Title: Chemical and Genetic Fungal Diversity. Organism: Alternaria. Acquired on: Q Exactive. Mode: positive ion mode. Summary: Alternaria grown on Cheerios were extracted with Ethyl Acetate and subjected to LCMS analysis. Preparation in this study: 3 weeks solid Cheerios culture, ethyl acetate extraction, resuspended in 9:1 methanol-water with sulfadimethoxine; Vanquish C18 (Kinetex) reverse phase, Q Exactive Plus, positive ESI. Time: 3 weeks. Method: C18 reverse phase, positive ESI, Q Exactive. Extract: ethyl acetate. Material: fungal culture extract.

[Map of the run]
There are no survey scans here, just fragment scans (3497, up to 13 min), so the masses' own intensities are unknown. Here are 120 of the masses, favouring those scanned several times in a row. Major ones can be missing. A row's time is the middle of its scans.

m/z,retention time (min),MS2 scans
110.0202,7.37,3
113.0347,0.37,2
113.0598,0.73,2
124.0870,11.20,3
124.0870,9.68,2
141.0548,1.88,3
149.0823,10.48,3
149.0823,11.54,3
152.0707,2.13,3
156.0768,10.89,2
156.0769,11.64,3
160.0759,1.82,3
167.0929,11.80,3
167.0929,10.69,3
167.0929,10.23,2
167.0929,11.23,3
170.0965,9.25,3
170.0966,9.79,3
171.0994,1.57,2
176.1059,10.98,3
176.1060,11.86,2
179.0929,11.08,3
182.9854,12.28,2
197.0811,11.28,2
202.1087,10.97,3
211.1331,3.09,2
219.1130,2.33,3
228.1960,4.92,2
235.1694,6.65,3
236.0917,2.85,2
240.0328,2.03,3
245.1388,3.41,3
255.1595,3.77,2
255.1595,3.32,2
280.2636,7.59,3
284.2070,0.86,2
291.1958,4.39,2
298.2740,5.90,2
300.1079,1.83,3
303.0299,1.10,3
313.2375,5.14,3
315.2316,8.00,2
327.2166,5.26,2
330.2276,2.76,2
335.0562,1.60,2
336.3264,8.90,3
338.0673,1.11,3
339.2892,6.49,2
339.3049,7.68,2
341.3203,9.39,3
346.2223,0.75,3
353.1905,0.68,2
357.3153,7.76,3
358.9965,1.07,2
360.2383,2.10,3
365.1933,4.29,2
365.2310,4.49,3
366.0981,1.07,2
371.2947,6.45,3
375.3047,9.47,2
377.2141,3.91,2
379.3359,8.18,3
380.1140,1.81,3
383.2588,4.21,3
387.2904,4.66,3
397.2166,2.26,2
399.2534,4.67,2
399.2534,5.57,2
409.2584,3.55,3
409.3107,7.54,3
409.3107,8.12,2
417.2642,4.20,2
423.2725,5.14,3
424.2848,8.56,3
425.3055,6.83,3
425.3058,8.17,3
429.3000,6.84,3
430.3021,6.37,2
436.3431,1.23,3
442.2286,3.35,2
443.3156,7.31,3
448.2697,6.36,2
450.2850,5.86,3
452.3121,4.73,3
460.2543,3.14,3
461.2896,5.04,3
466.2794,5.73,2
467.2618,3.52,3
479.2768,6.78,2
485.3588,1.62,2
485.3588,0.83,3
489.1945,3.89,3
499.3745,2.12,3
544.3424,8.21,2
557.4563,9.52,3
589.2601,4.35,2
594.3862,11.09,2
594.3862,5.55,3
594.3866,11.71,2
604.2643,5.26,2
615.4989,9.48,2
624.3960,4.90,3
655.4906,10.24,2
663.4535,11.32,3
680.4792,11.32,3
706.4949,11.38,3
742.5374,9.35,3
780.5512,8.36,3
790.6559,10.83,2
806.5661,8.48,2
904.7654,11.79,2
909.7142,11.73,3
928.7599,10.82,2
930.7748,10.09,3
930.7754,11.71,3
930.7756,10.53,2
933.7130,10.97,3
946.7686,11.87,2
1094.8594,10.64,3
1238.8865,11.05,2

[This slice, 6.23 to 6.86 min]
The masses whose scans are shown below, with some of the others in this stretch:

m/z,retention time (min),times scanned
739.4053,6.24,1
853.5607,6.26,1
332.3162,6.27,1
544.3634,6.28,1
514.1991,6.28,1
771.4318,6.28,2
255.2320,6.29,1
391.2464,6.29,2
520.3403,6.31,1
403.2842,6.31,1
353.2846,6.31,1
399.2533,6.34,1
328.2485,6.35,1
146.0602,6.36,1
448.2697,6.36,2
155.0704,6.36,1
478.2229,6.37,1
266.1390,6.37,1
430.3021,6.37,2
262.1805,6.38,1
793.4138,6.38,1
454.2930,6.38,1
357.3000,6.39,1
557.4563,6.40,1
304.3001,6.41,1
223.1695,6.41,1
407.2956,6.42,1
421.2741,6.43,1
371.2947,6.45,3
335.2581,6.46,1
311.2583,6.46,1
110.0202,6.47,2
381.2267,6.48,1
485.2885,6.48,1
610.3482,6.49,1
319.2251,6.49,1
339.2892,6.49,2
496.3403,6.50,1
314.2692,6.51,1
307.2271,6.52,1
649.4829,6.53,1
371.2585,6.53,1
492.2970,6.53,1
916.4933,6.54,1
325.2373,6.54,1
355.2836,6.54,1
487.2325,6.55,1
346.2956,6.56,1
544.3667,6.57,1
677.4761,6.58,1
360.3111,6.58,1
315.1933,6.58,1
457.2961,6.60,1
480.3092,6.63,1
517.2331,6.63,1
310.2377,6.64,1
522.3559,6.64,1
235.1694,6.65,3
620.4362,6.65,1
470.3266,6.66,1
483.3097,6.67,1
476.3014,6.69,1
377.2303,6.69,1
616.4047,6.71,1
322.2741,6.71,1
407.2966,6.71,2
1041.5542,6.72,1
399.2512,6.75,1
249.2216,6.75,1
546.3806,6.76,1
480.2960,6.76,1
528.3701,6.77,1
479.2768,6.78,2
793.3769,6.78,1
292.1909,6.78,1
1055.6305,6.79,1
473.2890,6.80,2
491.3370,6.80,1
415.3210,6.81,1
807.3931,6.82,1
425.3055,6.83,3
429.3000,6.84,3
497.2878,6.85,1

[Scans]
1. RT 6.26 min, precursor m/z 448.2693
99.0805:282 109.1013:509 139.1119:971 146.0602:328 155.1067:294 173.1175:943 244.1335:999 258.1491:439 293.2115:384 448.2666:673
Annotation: Tentative formulas, best first: C25H38NO6+ 0.87. Assuming C25H38NO6+: assigned product ions: 293.2115 C18H29O3+, 258.1491 C16H20NO2+, 244.1335 C15H18NO2+, 173.1175 C9H17O3+, 155.1067 C9H15O2+, 139.1119 C9H15O+, 109.1013 C8H13+, 99.0805 C6H11O+.

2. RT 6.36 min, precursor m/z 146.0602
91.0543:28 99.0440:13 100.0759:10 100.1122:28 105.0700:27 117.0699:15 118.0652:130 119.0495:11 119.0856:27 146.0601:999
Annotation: Ion formula C9H8NO+; adduct and structure open.
Fragment ions:
- 146.0601 = C9H8NO+ precursor
- 119.0495 = C8H7O+ loss of HCN
- 118.0652 = C8H8N+ loss of CO
- 91.0543 = C7H7+ loss of C2HNO

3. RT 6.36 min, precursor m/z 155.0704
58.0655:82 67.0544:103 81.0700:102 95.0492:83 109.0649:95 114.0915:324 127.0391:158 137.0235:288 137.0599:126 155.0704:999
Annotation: C8H11O3+; most likely C8H10O3 as [M+H]+. No structure assigned.

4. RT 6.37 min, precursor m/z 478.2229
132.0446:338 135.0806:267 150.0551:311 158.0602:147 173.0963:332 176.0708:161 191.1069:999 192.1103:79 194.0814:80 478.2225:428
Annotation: C28H32NO6+; most likely C28H31NO6 as [M+H]+. No structure assigned.
Structure candidates for C28H31NO6 [M+H]+, most likely first:
- CC(C)(c1ccc(OCC(O)CNc2ccccc2C(=O)O)cc1)c1ccc(OCC2CO2)cc1 (in silico) (0.22)
- none of these (0.78)
Fragment ions:
- 478.2225 = C28H32NO6+ precursor
- 194.0814 = C10H12NO3+
- 191.1069 = C12H15O2+
- 176.0708 = C10H10NO2+
- 173.0963 = C12H13O+
- 158.0602 = C10H8NO+
- 150.0551 = C8H8NO2+
- 135.0806 = C9H11O+
- 132.0446 = C8H6NO+

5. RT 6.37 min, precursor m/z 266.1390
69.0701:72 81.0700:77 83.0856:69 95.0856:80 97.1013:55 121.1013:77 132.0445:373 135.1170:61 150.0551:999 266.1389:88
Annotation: Ion formula C14H20NO4+; adduct and structure open.
Fragment ions:
- 266.1389 = C14H20NO4+ precursor
- 150.0551 = C8H8NO2+ loss of C6H12O2
- 135.1170 = C10H15+ loss of C4H5NO4
- 132.0445 = C8H6NO+ loss of C6H14O3
- 97.1013 = C7H13+ loss of C7H7NO4
- 95.0856 = C7H11+ loss of C7H9NO4
- 83.0856 = C6H11+ loss of C8H9NO4
- 81.0700 = C6H9+ loss of C8H11NO4
- 69.0701 = C5H9+ loss of C9H11NO4

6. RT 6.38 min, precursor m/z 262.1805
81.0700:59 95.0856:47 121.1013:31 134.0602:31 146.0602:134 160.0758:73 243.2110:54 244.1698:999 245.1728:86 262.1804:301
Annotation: Ion formula C16H24NO2+; adduct and structure open.
Fragment ions:
- 262.1804 = C16H24NO2+ precursor
- 244.1698 = C16H22NO+ loss of H2O
- 160.0758 = C10H10NO+ loss of C6H14O
- 146.0602 = C9H8NO+ loss of C7H16O
- 95.0856 = C7H11+ loss of C9H13NO2
- 81.0700 = C6H9+ loss of C10H15NO2

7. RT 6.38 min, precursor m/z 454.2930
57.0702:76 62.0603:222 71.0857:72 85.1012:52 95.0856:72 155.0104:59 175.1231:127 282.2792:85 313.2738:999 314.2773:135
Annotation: LPE 16:0, C21H44NO7P, [M+H]+; lysophosphatidylethanolamine by its class-specific fragments.
Fragment ions:
- 313.2738 = C19H37O3+ loss of C2H8NO4P
- 282.2792 = C18H36NO+ loss of C3H9O6P
- 155.0104 = C3H8O5P+
- 95.0856 = C7H11+
- 85.1012 = C6H13+
- 71.0857 = C5H11+
- 62.0603 = C2H8NO+
- 57.0702 = C4H9+

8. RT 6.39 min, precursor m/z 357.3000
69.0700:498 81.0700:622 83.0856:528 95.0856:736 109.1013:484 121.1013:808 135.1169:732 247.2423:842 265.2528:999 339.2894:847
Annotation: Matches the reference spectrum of MG 18:1: C21H40O4, ion [M+H]+.
Fragment ions:
- 339.2894 = C21H39O3+ loss of H2O
- 265.2528 = C18H33O+ loss of C3H8O3
- 247.2423 = C18H31+
- 135.1169 = C10H15+
- 109.1013 = C8H13+
- 95.0856 = C7H11+
- 83.0856 = C6H11+
- 81.0700 = C6H9+
- 69.0700 = C5H9+

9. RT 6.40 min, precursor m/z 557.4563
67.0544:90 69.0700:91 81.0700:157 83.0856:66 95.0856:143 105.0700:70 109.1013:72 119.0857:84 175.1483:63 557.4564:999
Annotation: Ion formula C36H61O4+; adduct and structure open.
Fragment ions:
- 557.4564 = C36H61O4+ precursor
- 175.1483 = C13H19+
- 119.0857 = C9H11+
- 109.1013 = C8H13+
- 105.0700 = C8H9+
- 95.0856 = C7H11+
- 83.0856 = C6H11+
- 81.0700 = C6H9+
- 69.0700 = C5H9+
- 67.0544 = C5H7+

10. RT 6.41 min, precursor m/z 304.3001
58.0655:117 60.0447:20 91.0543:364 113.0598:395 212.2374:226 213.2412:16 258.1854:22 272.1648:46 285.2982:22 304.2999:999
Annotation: Ion formula C21H38N+; adduct and structure open.
Fragment ions:
- 304.2999 = C21H38N+ precursor
- 212.2374 = C14H30N+ loss of C7H8
- 91.0543 = C7H7+
- 58.0655 = C3H8N+

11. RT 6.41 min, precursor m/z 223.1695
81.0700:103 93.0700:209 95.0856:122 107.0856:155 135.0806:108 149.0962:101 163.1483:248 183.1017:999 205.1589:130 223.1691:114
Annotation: Ion formula C14H23O2+; adduct and structure open.
Fragment ions:
- 223.1691 = C14H23O2+ precursor
- 205.1589 = C14H21O+ loss of H2O
- 163.1483 = C12H19+ loss of C2H4O2
- 149.0962 = C10H13O+ loss of C4H10O
- 135.0806 = C9H11O+ loss of C5H12O
- 107.0856 = C8H11+ loss of C6H12O2
- 95.0856 = C7H11+ loss of C7H12O2
- 93.0700 = C7H9+ loss of C7H14O2
- 81.0700 = C6H9+ loss of C8H14O2

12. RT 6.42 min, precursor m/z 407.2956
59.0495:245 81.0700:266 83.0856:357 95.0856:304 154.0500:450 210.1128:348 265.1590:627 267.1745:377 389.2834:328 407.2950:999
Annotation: Best ion formula, uncertain: C28H39O2+. A better scan would help confirm this.
Fragment ions:
- 407.2950 = C28H39O2+ precursor
- 389.2834 = C28H37O+ loss of H2O
- 267.1745 = C19H23O+ loss of C9H16O
- 265.1590 = C19H21O+ loss of C9H18O
- 95.0856 = C7H11+
- 83.0856 = C6H11+
- 81.0700 = C6H9+
- 59.0495 = C3H7O+

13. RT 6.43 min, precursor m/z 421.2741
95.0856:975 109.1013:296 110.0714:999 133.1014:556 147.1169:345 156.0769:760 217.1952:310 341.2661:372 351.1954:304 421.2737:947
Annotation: Ion formula C28H37O3+; adduct and structure open. A better scan would help confirm this.
Fragment ions:
- 421.2737 = C28H37O3+ precursor
- 351.1954 = C23H27O3+ loss of C5H10
- 217.1952 = C16H25+
- 147.1169 = C11H15+
- 109.1013 = C8H13+
- 95.0856 = C7H11+

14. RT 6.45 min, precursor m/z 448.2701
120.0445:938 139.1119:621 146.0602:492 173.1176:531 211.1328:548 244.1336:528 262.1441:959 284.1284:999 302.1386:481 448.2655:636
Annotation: Tentative formulas, best first: C25H38NO6+ 0.73. Assuming C25H38NO6+: fragment formulas: 302.1386 C17H20NO4+, 262.1441 C15H20NO3+, 244.1336 C15H18NO2+, 211.1328 C12H19O3+, 173.1176 C9H17O3+, 146.0602 C9H8NO+, 139.1119 C9H15O+, 120.0445 C7H6NO+.

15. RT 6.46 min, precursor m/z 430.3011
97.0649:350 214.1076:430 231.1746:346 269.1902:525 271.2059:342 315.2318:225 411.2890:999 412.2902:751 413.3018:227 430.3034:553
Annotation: Precursor loses H2O to 412.2902. Fragments with one fitting formula: 97.0649 C6H9O+.

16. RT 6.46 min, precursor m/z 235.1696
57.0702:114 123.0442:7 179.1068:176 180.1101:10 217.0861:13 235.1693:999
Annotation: Likely 3,5-Ditert-butyl-4-hydroxybenzaldehyde, CC(C)(C)c1cc(C=O)cc(C(C)(C)C)c1O (C15H22O2, [M+H]+).
Structure candidates for C15H22O2 [M+H]+, most likely first:
- 3,5-Ditert-butyl-4-hydroxybenzaldehyde, CC(C)(C)c1cc(C=O)cc(C(C)(C)C)c1O (0.88)
- 3,5-Di-tert-butylsalicylaldehyde, CC(C)(C)c1cc(C=O)c(O)c(C(C)(C)C)c1 (0.06)
- none of these (0.06)
Fragment ions:
- 235.1693 = C15H23O2+ precursor
- 179.1068 = C11H15O2+ (piece *c1cc(C=O)cc(C(C)(C)C)c1O)
- 57.0702 = C4H9+ (piece *C(C)(C)C)

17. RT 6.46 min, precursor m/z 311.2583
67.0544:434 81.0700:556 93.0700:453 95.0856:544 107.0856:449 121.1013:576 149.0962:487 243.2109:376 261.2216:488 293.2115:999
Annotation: Ion formula C19H35O3+; adduct and structure open.
Fragment ions:
- 261.2216 = C18H29O+
- 243.2109 = C18H27+
- 149.0962 = C10H13O+
- 107.0856 = C8H11+
- 95.0856 = C7H11+
- 93.0700 = C7H9+
- 81.0700 = C6H9+
- 67.0544 = C5H7+

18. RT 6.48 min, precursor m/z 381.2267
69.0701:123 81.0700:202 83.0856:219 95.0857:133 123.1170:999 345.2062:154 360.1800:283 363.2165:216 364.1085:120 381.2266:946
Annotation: Best ion formula, uncertain: C21H33O6+.
Fragment ions:
- 381.2266 = C21H33O6+ precursor
- 363.2165 = C21H31O5+ loss of H2O
- 345.2062 = C21H29O4+ loss of 2 H2O
- 95.0857 = C7H11+
- 83.0856 = C6H11+
- 81.0700 = C6H9+
- 69.0701 = C5H9+

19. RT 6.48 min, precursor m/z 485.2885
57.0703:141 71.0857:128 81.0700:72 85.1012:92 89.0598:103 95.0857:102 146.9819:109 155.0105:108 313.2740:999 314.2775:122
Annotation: Tentatively the lipid LPG 16:0 (C22H45O9P, [M+H]+).
Fragment ions:
- 313.2740 = C19H37O3+ loss of C3H9O6P
- 155.0105 = C3H8O5P+
- 95.0857 = C7H11+
- 89.0598 = C4H9O2+
- 85.1012 = C6H13+
- 81.0700 = C6H9+
- 71.0857 = C5H11+
- 57.0703 = C4H9+

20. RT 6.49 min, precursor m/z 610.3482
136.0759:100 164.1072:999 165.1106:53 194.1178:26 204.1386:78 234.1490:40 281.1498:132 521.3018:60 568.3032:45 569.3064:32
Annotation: Fragments with one fitting formula: 164.1072 C10H14NO+, 136.0759 C8H10NO+. Tentative formulas, best first: C34H48N3O7+ 0.23.

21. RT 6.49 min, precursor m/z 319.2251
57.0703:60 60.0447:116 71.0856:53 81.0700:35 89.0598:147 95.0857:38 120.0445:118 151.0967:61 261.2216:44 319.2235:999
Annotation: Ion formula C18H32NaO3+; adduct and structure open. Another ion of the same compound would help confirm this.
Fragment ions:
- 319.2235 = C18H32NaO3+ precursor
- 261.2216 = C18H29O+
- 95.0857 = C7H11+
- 81.0700 = C6H9+
- 71.0856 = C5H11+
- 57.0703 = C4H9+

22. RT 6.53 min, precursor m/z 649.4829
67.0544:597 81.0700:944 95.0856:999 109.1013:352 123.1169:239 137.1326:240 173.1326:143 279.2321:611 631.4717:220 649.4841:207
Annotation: Best ion formula, uncertain: C42H65O5+.
Fragment ions:
- 649.4841 = C42H65O5+ precursor
- 631.4717 = C42H63O4+ loss of H2O
- 279.2321 = C18H31O2+
- 173.1326 = C13H17+
- 137.1326 = C10H17+
- 109.1013 = C8H13+
- 95.0856 = C7H11+
- 81.0700 = C6H9+
- 67.0544 = C5H7+

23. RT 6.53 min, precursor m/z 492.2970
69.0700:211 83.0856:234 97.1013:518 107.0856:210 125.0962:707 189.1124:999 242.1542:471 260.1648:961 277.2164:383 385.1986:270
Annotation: Fragments with one fitting formula: 125.0962 C8H13O+, 107.0856 C8H11+, 97.1013 C7H13+, 83.0856 C6H11+, 69.0700 C5H9+. Tentative formulas, best first: C27H42NO7+ 0.29.

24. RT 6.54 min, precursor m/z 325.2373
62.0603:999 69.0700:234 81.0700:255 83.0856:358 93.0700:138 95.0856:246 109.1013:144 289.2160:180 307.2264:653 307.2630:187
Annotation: C19H33O4+; most likely C19H32O4 as [M+H]+. No structure assigned.
Fragment ions:
- 307.2264 = C19H31O3+ loss of H2O
- 289.2160 = C19H29O2+ loss of 2 H2O
- 109.1013 = C8H13+
- 95.0856 = C7H11+
- 93.0700 = C7H9+
- 83.0856 = C6H11+
- 81.0700 = C6H9+
- 69.0700 = C5H9+

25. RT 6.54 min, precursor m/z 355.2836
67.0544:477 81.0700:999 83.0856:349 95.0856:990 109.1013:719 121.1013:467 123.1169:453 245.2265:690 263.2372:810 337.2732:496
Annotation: C21H39O4+; most likely C21H38O4 as [M+H]+. No structure assigned.
Fragment ions:
- 337.2732 = C21H37O3+ loss of H2O
- 263.2372 = C18H31O+ loss of C3H8O3
- 245.2265 = C18H29+
- 109.1013 = C8H13+
- 95.0856 = C7H11+
- 83.0856 = C6H11+
- 81.0700 = C6H9+
- 67.0544 = C5H7+

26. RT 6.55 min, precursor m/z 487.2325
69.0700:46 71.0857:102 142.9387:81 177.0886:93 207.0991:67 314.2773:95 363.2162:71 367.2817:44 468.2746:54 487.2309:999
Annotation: Best ion formula, uncertain: C27H35O8+. A better scan would help confirm this.

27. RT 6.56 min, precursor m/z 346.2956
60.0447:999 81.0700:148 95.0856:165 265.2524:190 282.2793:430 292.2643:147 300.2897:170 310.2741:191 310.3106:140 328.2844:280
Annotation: [M+H]+ of C19H39NO4; a weak lead is N-[(2S,3S,4R)-1,3,4-trihydroxyoctadecan-2-yl]formamide, CCCCCCCCCCCCCCC(O)C(O)C(CO)NC=O or something close to it.
Structure candidates for C19H39NO4 [M+H]+, most likely first:
- N-[(2S,3S,4R)-1,3,4-trihydroxyoctadecan-2-yl]formamide, CCCCCCCCCCCCCCC(O)C(O)C(CO)NC=O (0.11)
- none of these (0.89)
Fragment ions:
- 328.2844 = C19H38NO3+ loss of H2O
- 310.2741 = C19H36NO2+ loss of 2 H2O
- 300.2897 = C18H38NO2+ loss of CH2O2
- 292.2643 = C19H34NO+ loss of 3 H2O
- 282.2793 = C18H36NO+ loss of CH2O2 + H2O
- 265.2524 = C18H33O+
- 95.0856 = C7H11+
- 81.0700 = C6H9+
- 60.0447 = C2H6NO+

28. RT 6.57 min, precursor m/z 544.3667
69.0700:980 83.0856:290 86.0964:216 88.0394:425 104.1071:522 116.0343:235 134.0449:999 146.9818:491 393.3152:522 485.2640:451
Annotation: Tentative formulas, best first: C29H54NO6S+ 0.71. Assuming C29H54NO6S+: fragments: 393.3152 C28H41O+, 134.0449 C4H8NO4+, 116.0343 C4H6NO3+, 104.1071 C5H14NO+, 88.0394 C3H6NO2+, 86.0964 C5H12N+, 83.0856 C6H11+, 69.0700 C5H9+.

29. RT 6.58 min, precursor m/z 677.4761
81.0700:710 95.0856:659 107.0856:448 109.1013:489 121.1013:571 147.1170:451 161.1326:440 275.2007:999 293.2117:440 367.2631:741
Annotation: Tentative formulas, best first: C36H70O9P+ 0.50. If right, neutral C36H69O9P, [M+H]+. Assuming C36H70O9P+: assigned ions: 367.2631 C25H35O2+, 293.2117 C18H29O3+, 275.2007 C18H27O2+, 161.1326 C12H17+, 147.1170 C11H15+, 109.1013 C8H13+, 107.0856 C8H11+, 95.0856 C7H11+, 81.0700 C6H9+.

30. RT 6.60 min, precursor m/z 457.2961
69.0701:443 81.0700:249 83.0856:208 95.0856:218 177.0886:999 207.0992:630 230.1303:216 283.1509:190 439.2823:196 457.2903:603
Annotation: Fragments with one fitting formula: 95.0856 C7H11+, 83.0856 C6H11+, 81.0700 C6H9+, 69.0701 C5H9+. Tentative formulas, best first: C23H46NaO5S+ 0.45.

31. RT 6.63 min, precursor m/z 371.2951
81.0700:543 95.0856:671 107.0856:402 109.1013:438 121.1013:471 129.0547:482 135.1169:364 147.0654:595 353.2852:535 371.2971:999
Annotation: Precursor loses H2O to 353.2852. Fragments with one fitting formula: 147.0654 C6H11O4+, 135.1169 C10H15+, 129.0547 C6H9O3+, 109.1013 C8H13+, 107.0856 C8H11+, 95.0856 C7H11+, 81.0700 C6H9+.

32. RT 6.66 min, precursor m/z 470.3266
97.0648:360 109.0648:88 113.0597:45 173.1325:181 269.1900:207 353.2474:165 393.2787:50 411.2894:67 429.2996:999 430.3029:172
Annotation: Ion formula C29H44NO4+; adduct and structure open. Another ion of the same compound would help confirm this.
Fragment ions:
- 429.2996 = C27H41O4+ loss of C2H3N
- 411.2894 = C27H39O3+ loss of C2H5NO
- 393.2787 = C27H37O2+ loss of C2H7NO2
- 353.2474 = C24H33O2+ loss of C5H11NO2
- 269.1900 = C19H25O+
- 173.1325 = C13H17+
- 113.0597 = C6H9O2+
- 109.0648 = C7H9O+
- 97.0648 = C6H9O+

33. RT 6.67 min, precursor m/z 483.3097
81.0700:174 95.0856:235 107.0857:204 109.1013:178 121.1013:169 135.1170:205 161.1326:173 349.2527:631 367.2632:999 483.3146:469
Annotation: Precursor ion composition C30H43O5+; no structure assigned.
Fragment ions:
- 483.3146 = C30H43O5+ precursor
- 367.2632 = C25H35O2+ loss of C5H8O3
- 349.2527 = C25H33O+ loss of C5H10O4
- 161.1326 = C12H17+
- 135.1170 = C10H15+
- 109.1013 = C8H13+
- 107.0857 = C8H11+
- 95.0856 = C7H11+
- 81.0700 = C6H9+

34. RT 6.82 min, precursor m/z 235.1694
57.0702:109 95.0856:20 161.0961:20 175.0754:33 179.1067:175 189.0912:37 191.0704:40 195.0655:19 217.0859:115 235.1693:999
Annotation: C15H23O2+; most likely C15H22O2 as [M+H]+. No structure assigned.
Structure candidates for C15H22O2 [M+H]+, most likely first:
- 3,5-Ditert-butyl-4-hydroxybenzaldehyde, CC(C)(C)c1cc(C=O)cc(C(C)(C)C)c1O (0.38)
- 3,5-Di-tert-butylsalicylaldehyde, CC(C)(C)c1cc(C=O)c(O)c(C(C)(C)C)c1 (0.19)
- 3,5-Di-tert-butylbenzoic acid, CC(C)(C)c1cc(C(=O)O)cc(C(C)(C)C)c1 (0.04)
- none of these (0.39)
Fragment ions:
- 235.1693 = C15H23O2+ precursor
- 179.1067 = C11H15O2+ loss of C4H8
- 161.0961 = C11H13O+ loss of C4H10O
- 95.0856 = C7H11+ loss of C8H12O2
- 57.0702 = C4H9+ loss of C11H14O2

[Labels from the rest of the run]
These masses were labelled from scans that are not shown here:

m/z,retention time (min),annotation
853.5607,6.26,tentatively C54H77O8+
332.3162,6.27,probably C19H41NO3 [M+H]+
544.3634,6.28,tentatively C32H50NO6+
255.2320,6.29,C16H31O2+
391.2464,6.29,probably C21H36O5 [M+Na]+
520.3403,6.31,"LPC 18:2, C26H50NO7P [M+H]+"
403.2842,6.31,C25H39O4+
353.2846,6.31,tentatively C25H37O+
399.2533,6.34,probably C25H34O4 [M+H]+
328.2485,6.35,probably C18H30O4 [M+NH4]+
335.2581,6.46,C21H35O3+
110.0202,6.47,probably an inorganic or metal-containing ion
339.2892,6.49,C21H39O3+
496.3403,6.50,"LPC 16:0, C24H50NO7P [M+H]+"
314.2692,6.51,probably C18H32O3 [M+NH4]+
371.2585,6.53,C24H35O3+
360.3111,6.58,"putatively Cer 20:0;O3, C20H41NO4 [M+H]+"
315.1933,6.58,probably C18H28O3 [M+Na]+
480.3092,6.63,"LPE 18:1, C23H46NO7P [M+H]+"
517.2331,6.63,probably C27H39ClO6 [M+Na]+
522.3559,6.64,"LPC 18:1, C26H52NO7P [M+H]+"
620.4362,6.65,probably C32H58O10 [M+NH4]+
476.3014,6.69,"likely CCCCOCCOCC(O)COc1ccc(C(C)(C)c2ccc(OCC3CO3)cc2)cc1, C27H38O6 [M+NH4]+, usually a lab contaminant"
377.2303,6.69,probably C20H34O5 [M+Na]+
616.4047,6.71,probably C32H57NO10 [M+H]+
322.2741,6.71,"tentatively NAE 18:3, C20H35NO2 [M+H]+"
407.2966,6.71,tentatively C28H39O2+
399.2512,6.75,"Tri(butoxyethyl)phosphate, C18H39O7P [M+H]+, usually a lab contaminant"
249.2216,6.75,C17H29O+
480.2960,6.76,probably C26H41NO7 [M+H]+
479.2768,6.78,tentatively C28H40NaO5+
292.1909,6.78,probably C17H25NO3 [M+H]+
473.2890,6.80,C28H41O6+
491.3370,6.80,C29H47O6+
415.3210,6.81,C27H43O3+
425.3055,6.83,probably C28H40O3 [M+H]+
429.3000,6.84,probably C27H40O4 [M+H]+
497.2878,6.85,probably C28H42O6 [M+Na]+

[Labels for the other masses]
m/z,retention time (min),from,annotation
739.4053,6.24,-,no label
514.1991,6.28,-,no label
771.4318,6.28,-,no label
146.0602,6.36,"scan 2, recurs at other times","C9H8NO+ (perhaps background, or a peak's tail)"
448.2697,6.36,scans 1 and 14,no label
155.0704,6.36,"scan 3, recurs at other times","probably C8H10O3 [M+H]+ (perhaps background, or a peak's tail)"
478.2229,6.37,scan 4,probably C28H31NO6 [M+H]+
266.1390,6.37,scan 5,C14H20NO4+
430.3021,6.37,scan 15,no label
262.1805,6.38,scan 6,C16H24NO2+
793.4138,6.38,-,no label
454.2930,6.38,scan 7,"LPE 16:0, C21H44NO7P [M+H]+"
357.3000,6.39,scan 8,"putatively MG 18:1, C21H40O4 [M+H]+"
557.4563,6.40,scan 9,C36H61O4+
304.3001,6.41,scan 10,C21H38N+
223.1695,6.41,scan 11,C14H23O2+
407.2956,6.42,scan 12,tentatively C28H39O2+
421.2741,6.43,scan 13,probably C28H37O3+
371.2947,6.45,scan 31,no label
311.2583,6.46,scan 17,C19H35O3+
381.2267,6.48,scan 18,tentatively C21H33O6+
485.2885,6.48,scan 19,"tentatively LPG 16:0, C22H45O9P [M+H]+"
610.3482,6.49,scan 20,no label
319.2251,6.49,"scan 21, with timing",probably [M+Na]+ of the molecule that gives 314.2692 (C18H32O3)
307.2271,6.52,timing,probably [M+H-H2O]+ of the molecule that gives 325.2373 (C19H32O4)
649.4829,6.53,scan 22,tentatively C42H65O5+
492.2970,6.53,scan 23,no label
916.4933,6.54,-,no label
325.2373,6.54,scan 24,probably C19H32O4 [M+H]+
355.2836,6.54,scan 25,probably C21H38O4 [M+H]+
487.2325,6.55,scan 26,tentatively C27H35O8+
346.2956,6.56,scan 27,"tentatively N-[(2S,3S,4R)-1,3,4-trihydroxyoctadecan-2-yl]formamide or an isomer, C19H39NO4 [M+H]+"
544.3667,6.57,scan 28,no label
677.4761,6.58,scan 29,no label
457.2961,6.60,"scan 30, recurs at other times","no label (perhaps background, or a peak's tail)"
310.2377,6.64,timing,probably [M+NH4]+ of the molecule that gives 315.1933 (C18H28O3)
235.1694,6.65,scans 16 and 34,"likely 3,5-Ditert-butyl-4-hydroxybenzaldehyde, C15H22O2 [M+H]+, usually a lab contaminant"
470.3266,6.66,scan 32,probably C29H44NO4+
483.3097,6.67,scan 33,C30H43O5+
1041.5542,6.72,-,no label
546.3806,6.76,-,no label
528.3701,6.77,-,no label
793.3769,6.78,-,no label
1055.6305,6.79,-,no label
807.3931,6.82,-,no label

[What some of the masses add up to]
- At 6.51 min, 2 masses probably come from one molecule, C18H32O3: 314.2692 [M+NH4]+ and 319.2251 [M+Na]+.
- At 6.54 min, 2 masses probably come from one molecule, C19H32O4: 325.2373 [M+H]+ and 307.2271 [M+H-H2O]+.
- At 6.58 min, 2 masses probably come from one molecule, C18H28O3: 315.1933 [M+Na]+ and 310.2377 [M+NH4]+.